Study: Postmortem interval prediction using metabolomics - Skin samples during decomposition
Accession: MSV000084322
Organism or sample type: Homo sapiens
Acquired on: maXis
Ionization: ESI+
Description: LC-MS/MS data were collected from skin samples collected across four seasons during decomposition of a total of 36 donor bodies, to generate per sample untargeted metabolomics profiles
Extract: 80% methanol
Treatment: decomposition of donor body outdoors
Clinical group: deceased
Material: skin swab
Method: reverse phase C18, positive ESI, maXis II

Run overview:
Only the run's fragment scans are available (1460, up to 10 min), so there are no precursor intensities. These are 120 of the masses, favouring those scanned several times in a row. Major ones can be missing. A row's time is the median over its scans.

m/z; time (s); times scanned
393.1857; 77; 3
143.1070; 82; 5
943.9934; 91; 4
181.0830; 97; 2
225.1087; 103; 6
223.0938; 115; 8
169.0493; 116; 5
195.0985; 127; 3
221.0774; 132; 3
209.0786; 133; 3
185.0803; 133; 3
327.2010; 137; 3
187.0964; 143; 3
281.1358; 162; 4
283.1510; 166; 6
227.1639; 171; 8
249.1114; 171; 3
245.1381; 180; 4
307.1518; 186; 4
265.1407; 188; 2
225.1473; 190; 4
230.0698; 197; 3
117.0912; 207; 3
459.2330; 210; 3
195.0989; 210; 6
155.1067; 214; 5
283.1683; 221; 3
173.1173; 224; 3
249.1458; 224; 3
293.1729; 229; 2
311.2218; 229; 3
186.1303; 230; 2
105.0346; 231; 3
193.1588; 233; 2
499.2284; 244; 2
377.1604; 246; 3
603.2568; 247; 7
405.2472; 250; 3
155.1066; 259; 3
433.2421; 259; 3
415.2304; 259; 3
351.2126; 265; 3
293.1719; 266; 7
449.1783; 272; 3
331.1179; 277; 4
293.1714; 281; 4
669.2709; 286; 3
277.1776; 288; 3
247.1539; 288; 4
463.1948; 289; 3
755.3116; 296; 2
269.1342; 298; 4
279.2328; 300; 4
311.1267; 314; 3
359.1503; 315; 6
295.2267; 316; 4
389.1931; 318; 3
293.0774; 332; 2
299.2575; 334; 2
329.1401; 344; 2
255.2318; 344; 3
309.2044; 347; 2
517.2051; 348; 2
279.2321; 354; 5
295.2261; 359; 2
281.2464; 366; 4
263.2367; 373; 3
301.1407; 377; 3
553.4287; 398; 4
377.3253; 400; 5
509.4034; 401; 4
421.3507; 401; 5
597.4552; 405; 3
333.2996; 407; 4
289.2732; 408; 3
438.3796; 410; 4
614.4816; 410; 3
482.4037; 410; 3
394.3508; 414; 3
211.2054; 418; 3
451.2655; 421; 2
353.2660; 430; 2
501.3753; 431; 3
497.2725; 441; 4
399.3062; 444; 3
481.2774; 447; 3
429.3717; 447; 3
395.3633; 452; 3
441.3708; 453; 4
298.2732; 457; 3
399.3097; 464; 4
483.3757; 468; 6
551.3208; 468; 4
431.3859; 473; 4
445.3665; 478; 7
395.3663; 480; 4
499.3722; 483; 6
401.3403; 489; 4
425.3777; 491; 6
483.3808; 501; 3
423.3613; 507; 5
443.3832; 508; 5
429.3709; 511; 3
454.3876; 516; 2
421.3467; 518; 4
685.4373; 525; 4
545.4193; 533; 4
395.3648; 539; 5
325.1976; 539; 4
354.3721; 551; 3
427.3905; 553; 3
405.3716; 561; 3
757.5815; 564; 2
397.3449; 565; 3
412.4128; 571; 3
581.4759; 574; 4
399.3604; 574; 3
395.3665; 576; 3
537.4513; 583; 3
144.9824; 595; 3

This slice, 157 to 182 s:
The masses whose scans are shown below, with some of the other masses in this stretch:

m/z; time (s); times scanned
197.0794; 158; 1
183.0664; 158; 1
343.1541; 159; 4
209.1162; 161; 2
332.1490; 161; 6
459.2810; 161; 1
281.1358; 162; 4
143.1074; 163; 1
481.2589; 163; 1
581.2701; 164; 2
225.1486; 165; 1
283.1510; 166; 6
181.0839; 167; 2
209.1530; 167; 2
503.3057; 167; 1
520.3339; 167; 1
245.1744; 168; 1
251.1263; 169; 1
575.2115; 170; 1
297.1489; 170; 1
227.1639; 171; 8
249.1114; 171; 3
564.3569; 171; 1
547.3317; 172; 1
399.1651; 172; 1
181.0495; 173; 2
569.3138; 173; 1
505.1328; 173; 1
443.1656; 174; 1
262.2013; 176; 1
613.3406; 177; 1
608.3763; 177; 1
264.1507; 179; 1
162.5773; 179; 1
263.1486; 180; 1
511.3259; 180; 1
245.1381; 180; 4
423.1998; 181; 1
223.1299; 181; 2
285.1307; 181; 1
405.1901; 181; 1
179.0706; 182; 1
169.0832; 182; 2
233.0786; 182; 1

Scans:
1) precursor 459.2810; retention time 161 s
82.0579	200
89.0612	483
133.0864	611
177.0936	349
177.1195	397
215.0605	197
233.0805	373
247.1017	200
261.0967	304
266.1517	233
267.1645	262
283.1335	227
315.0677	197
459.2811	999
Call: Composition C20H43O11+; not identified further. A better scan would help confirm this. Some main peaks are unassigned, so the spectrum may be mixed.

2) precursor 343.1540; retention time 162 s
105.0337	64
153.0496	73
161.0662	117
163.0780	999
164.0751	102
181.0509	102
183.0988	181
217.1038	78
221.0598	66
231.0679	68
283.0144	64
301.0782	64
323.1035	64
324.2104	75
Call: Tentative composition C20H23O5+. Some main peaks are unassigned, so the spectrum may be mixed.

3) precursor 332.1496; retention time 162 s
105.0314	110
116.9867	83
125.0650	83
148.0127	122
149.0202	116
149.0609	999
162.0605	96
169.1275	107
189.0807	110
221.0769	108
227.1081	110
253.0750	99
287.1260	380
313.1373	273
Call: Tentative composition C18H22NO5+.
Annotated peaks: 149.0609 = C9H9O2+ (C9H13NO3 lost); 227.1081 = C15H15O2+ (C3H7NO3 lost); 287.1260 = C17H19O4+ (CH3NO lost)

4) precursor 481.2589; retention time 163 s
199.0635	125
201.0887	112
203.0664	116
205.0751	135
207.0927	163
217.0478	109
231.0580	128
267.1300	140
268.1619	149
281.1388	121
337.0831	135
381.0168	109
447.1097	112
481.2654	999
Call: Tentative composition C20H42NaO11+. This ion alone may not settle the call.

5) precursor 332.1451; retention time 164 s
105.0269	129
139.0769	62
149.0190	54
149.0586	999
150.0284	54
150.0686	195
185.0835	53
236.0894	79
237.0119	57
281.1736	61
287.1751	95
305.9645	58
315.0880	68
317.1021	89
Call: Tentative composition C18H22NO5+. A better scan would help confirm this.
Annotated peaks: 139.0769 = C8H11O2+ (C10H11NO3 lost); 149.0586 = C9H9O2+ (C9H13NO3 lost); 236.0894 = C12H14NO4+ (C6H8O lost)

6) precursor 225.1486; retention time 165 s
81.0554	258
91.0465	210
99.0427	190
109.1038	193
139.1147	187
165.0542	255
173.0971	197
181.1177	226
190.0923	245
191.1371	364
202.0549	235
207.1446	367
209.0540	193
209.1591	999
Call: Tentative composition C13H21O3+. A better scan would help confirm this. Some main peaks are unassigned, so the spectrum may be mixed.

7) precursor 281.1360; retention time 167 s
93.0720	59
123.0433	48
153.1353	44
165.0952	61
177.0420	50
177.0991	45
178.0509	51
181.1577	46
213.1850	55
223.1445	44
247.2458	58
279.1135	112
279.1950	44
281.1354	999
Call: No annotation.

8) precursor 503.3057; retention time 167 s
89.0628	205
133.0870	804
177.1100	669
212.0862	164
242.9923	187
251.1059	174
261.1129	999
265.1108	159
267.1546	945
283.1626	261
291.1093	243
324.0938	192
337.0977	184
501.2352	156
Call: Composition C22H47O12+; not identified further. A better scan would help confirm this.

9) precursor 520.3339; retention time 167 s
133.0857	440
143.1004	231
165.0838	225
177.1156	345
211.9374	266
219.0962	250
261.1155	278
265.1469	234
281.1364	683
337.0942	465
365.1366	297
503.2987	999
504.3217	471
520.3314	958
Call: Tentative composition C22H50NO12+. A better scan would help confirm this.

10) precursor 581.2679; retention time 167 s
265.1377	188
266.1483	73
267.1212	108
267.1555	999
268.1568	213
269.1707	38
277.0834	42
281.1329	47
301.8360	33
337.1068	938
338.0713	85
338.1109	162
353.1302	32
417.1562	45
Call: Likely formula C31H42O9 ([M+Na]+, ion C31H42NaO9+). A better scan would help confirm this.
Annotated peaks: 267.1555 = C13H24NaO4+

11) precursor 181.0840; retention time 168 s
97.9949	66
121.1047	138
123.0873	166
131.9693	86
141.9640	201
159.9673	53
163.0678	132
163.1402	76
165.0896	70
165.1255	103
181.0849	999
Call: Tentative composition C10H13O3+. A better scan would help confirm this.

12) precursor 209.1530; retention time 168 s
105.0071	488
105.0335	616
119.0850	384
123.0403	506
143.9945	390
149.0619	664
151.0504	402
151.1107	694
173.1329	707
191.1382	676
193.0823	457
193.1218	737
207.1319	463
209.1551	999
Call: Composition C13H21O2+; not identified further.

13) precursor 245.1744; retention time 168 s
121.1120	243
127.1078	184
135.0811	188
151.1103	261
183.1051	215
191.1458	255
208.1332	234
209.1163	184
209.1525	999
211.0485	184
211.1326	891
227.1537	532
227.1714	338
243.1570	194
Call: Tentative composition C13H25O4+.

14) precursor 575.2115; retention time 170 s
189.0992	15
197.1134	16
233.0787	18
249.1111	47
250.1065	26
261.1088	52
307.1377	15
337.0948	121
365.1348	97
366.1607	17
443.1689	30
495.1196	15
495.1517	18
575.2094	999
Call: Tentative composition C27H36NaO12+. A better scan would help confirm this.
Annotated peaks: 197.1134 = C9H18NaO3+; 261.1088 = C13H18NaO4+; 337.0948 = C16H17O8+; 365.1348 = C20H22NaO5+; 443.1689 = C22H28NaO8+ (C5H8O4 lost); 575.2094 = precursor

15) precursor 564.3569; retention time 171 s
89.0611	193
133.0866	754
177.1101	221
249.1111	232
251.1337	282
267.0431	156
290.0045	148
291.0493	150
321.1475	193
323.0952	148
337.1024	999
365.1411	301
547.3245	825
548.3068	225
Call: Tentative composition C24H54NO13+.

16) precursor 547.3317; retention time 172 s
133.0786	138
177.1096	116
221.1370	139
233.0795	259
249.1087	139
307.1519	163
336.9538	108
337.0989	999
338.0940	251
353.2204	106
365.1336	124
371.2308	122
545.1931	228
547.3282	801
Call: [M+H]+ of C24H50O13, probably dodecaethylene glycol, OCCOCCOCCOCCOCCOCCOCCOCCOCCOCCOCCOCCO. Likely class: Organooxygen compounds. A better scan would help confirm this.
Annotated peaks: 221.1370 = C10H21O5+; 233.0795 = C13H13O4+; 337.0989 = C9H21O13+; 353.2204 = C16H33O8+ (C8H18O5 lost); 371.2308 = C16H35O9+ (C8H16O4 lost); 547.3282 = precursor
Chance of each structure for C24H50O13 [M+H]+: dodecaethylene glycol, OCCOCCOCCOCCOCCOCCOCCOCCOCCOCCOCCOCCO (71%); other (29%)

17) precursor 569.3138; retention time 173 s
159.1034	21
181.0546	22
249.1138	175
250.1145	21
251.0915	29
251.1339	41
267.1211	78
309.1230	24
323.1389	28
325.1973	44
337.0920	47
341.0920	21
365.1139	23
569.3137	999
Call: Appears at about the same time as scan 16, and together they fit one molecule, C24H50O13, as [M+H]+ there and [M+Na]+ here. [M+Na]+ of C24H50O13, probably dodecaethylene glycol, OCCOCCOCCOCCOCCOCCOCCOCCOCCOCCOCCOCCO. Likely class: Organooxygen compounds. This ion alone may not settle the call.
Annotated peaks: 159.1034 = C8H15O3+; 249.1138 = C14H17O4+; 569.3137 = precursor

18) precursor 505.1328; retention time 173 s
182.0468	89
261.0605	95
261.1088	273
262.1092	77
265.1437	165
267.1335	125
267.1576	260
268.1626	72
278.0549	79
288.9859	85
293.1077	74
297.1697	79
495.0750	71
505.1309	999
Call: Tentative composition C22H26NaO12+. This ion alone may not settle the call.
Annotated peaks: 261.1088 = C13H18NaO4+; 267.1335 = C16H20NaO2+; 288.9859 = C9H5O11+; 505.1309 = precursor

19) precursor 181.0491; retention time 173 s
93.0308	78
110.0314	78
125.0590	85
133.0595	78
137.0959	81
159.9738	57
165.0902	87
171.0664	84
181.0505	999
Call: Tentative composition C9H9O4+. A better scan would help confirm this.

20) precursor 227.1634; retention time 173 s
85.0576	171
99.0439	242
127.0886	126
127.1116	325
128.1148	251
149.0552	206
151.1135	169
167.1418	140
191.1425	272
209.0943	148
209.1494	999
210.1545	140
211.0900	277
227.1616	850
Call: Tentative composition C13H23O3+.

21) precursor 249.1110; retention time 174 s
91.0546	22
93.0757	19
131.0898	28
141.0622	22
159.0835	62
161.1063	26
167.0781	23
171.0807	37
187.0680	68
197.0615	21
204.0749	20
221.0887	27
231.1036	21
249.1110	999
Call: Tentative composition C14H17O4+. A better scan would help confirm this.

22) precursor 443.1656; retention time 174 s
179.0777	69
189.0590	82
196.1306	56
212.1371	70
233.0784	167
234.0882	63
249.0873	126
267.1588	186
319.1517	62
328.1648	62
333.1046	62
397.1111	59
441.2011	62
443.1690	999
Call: Composition C22H28NaO8+; not identified further. A better scan would help confirm this.

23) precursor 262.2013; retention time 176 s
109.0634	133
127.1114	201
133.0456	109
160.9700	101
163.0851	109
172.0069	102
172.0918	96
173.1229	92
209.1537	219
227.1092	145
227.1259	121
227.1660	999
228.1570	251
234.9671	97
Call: Tentative composition C13H28NO4+.
Annotated peaks: 109.0634 = C7H9O+; 127.1114 = C8H15O+ (C5H13NO3 lost); 209.1537 = C13H21O2+ (2 H2O + NH3 lost); 227.1660 = C13H23O3+ (H2O + NH3 lost); 228.1570 = C12H22NO3+

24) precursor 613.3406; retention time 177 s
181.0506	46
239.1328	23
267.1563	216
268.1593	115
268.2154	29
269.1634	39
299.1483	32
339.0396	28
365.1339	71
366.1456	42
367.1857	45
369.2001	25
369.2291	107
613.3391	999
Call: Composition C26H54NaO14+; not identified further. This ion alone may not settle the call.

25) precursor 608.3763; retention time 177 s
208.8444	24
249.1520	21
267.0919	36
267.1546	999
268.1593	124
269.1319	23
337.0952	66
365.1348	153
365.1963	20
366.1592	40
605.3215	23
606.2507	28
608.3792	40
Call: Tentative composition C26H58NO14+. This ion alone may not settle the call. Some main peaks are unassigned, so the spectrum may be mixed.

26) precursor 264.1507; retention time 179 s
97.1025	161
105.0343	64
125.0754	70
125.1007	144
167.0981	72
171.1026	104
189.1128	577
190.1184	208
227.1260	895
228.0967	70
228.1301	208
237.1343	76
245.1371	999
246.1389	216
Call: Likely formula C12H22O6 ([M+H]+, ion C12H23O6+). The selected precursor is its M+1 isotope peak.

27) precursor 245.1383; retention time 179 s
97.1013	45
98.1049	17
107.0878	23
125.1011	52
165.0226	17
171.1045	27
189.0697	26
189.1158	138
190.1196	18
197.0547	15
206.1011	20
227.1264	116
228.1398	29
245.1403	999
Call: Tentative composition C12H21O5+.

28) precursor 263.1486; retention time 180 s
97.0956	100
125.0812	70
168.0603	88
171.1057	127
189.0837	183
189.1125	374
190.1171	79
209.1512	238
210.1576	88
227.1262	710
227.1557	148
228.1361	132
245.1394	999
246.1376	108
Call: Likely formula C12H22O6 ([M+H]+, ion C12H23O6+). A better scan would help confirm this.
Annotated peaks: 189.1125 = C9H17O4+ (C3H6O2 lost); 227.1262 = C12H19O4+ (2 H2O lost); 245.1394 = C12H21O5+ (H2O lost)

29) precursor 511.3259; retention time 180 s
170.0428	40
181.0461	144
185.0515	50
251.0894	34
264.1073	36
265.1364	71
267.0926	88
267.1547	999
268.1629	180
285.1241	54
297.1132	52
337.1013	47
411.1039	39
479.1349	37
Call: Composition C26H48NaO8+; not identified further. A better scan would help confirm this.
Annotated peaks: 181.0461 = C7H10NaO4+; 267.1547 = C13H24NaO4+

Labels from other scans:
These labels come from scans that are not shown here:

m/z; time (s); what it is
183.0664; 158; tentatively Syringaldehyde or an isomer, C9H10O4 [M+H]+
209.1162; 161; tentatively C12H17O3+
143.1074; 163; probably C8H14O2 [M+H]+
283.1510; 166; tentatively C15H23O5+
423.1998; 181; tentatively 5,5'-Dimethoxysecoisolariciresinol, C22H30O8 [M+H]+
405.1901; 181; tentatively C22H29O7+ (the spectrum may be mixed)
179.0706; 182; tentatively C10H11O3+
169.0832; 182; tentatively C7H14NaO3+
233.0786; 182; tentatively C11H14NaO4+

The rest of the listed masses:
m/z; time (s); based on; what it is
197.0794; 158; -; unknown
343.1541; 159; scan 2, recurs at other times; tentatively C20H23O5+ (the spectrum may be mixed) (perhaps background, or a peak's tail)
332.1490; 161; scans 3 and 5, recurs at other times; tentatively C18H22NO5+ (perhaps background, or a peak's tail)
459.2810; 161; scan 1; probably C20H43O11+ (the spectrum may be mixed)
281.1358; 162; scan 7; unknown
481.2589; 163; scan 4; tentatively C20H42NaO11+
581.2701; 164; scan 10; probably C31H42O9 [M+Na]+
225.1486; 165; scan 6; tentatively C13H21O3+ (the spectrum may be mixed)
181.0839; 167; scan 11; tentatively C10H13O3+
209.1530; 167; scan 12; probably C13H21O2+
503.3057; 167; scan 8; probably C22H47O12+
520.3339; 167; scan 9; tentatively C22H50NO12+
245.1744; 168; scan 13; tentatively C13H25O4+
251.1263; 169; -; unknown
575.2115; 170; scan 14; tentatively C27H36NaO12+
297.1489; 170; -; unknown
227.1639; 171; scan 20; tentatively C13H23O3+
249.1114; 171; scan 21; tentatively C14H17O4+
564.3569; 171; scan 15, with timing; probably [M+NH4]+ of the molecule that gives 547.3317 (likely dodecaethylene glycol), usually a lab contaminant
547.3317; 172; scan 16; likely dodecaethylene glycol, C24H50O13 [M+H]+, usually a lab contaminant
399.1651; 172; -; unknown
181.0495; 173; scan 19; tentatively C9H9O4+
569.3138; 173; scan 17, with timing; probably [M+Na]+ of the molecule that gives 547.3317 (likely dodecaethylene glycol), usually a lab contaminant
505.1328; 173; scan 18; tentatively C22H26NaO12+
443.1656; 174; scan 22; probably C22H28NaO8+
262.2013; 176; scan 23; tentatively C13H28NO4+
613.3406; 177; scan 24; probably C26H54NaO14+
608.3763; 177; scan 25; tentatively C26H58NO14+ (the spectrum may be mixed)
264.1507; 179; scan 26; perhaps an isotope peak of C12H23O6+
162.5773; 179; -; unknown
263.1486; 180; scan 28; probably C12H22O6 [M+H]+
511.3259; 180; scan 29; probably C26H48NaO8+
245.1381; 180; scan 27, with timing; probably [M+H-H2O]+ of the molecule that gives 263.1486 (C12H22O6)
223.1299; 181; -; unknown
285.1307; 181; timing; probably [M+Na]+ of the molecule that gives 263.1486 (C12H22O6)

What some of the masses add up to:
- At 172 s, 3 masses probably come from one molecule, likely dodecaethylene glycol (C24H50O13), usually a lab contaminant: 547.3317 [M+H]+, 569.3138 [M+Na]+ and 564.3569 [M+NH4]+.
- At 180 s, 3 masses probably come from one molecule, C12H22O6: 263.1486 [M+H]+, 285.1307 [M+Na]+ and 245.1381 [M+H-H2O]+.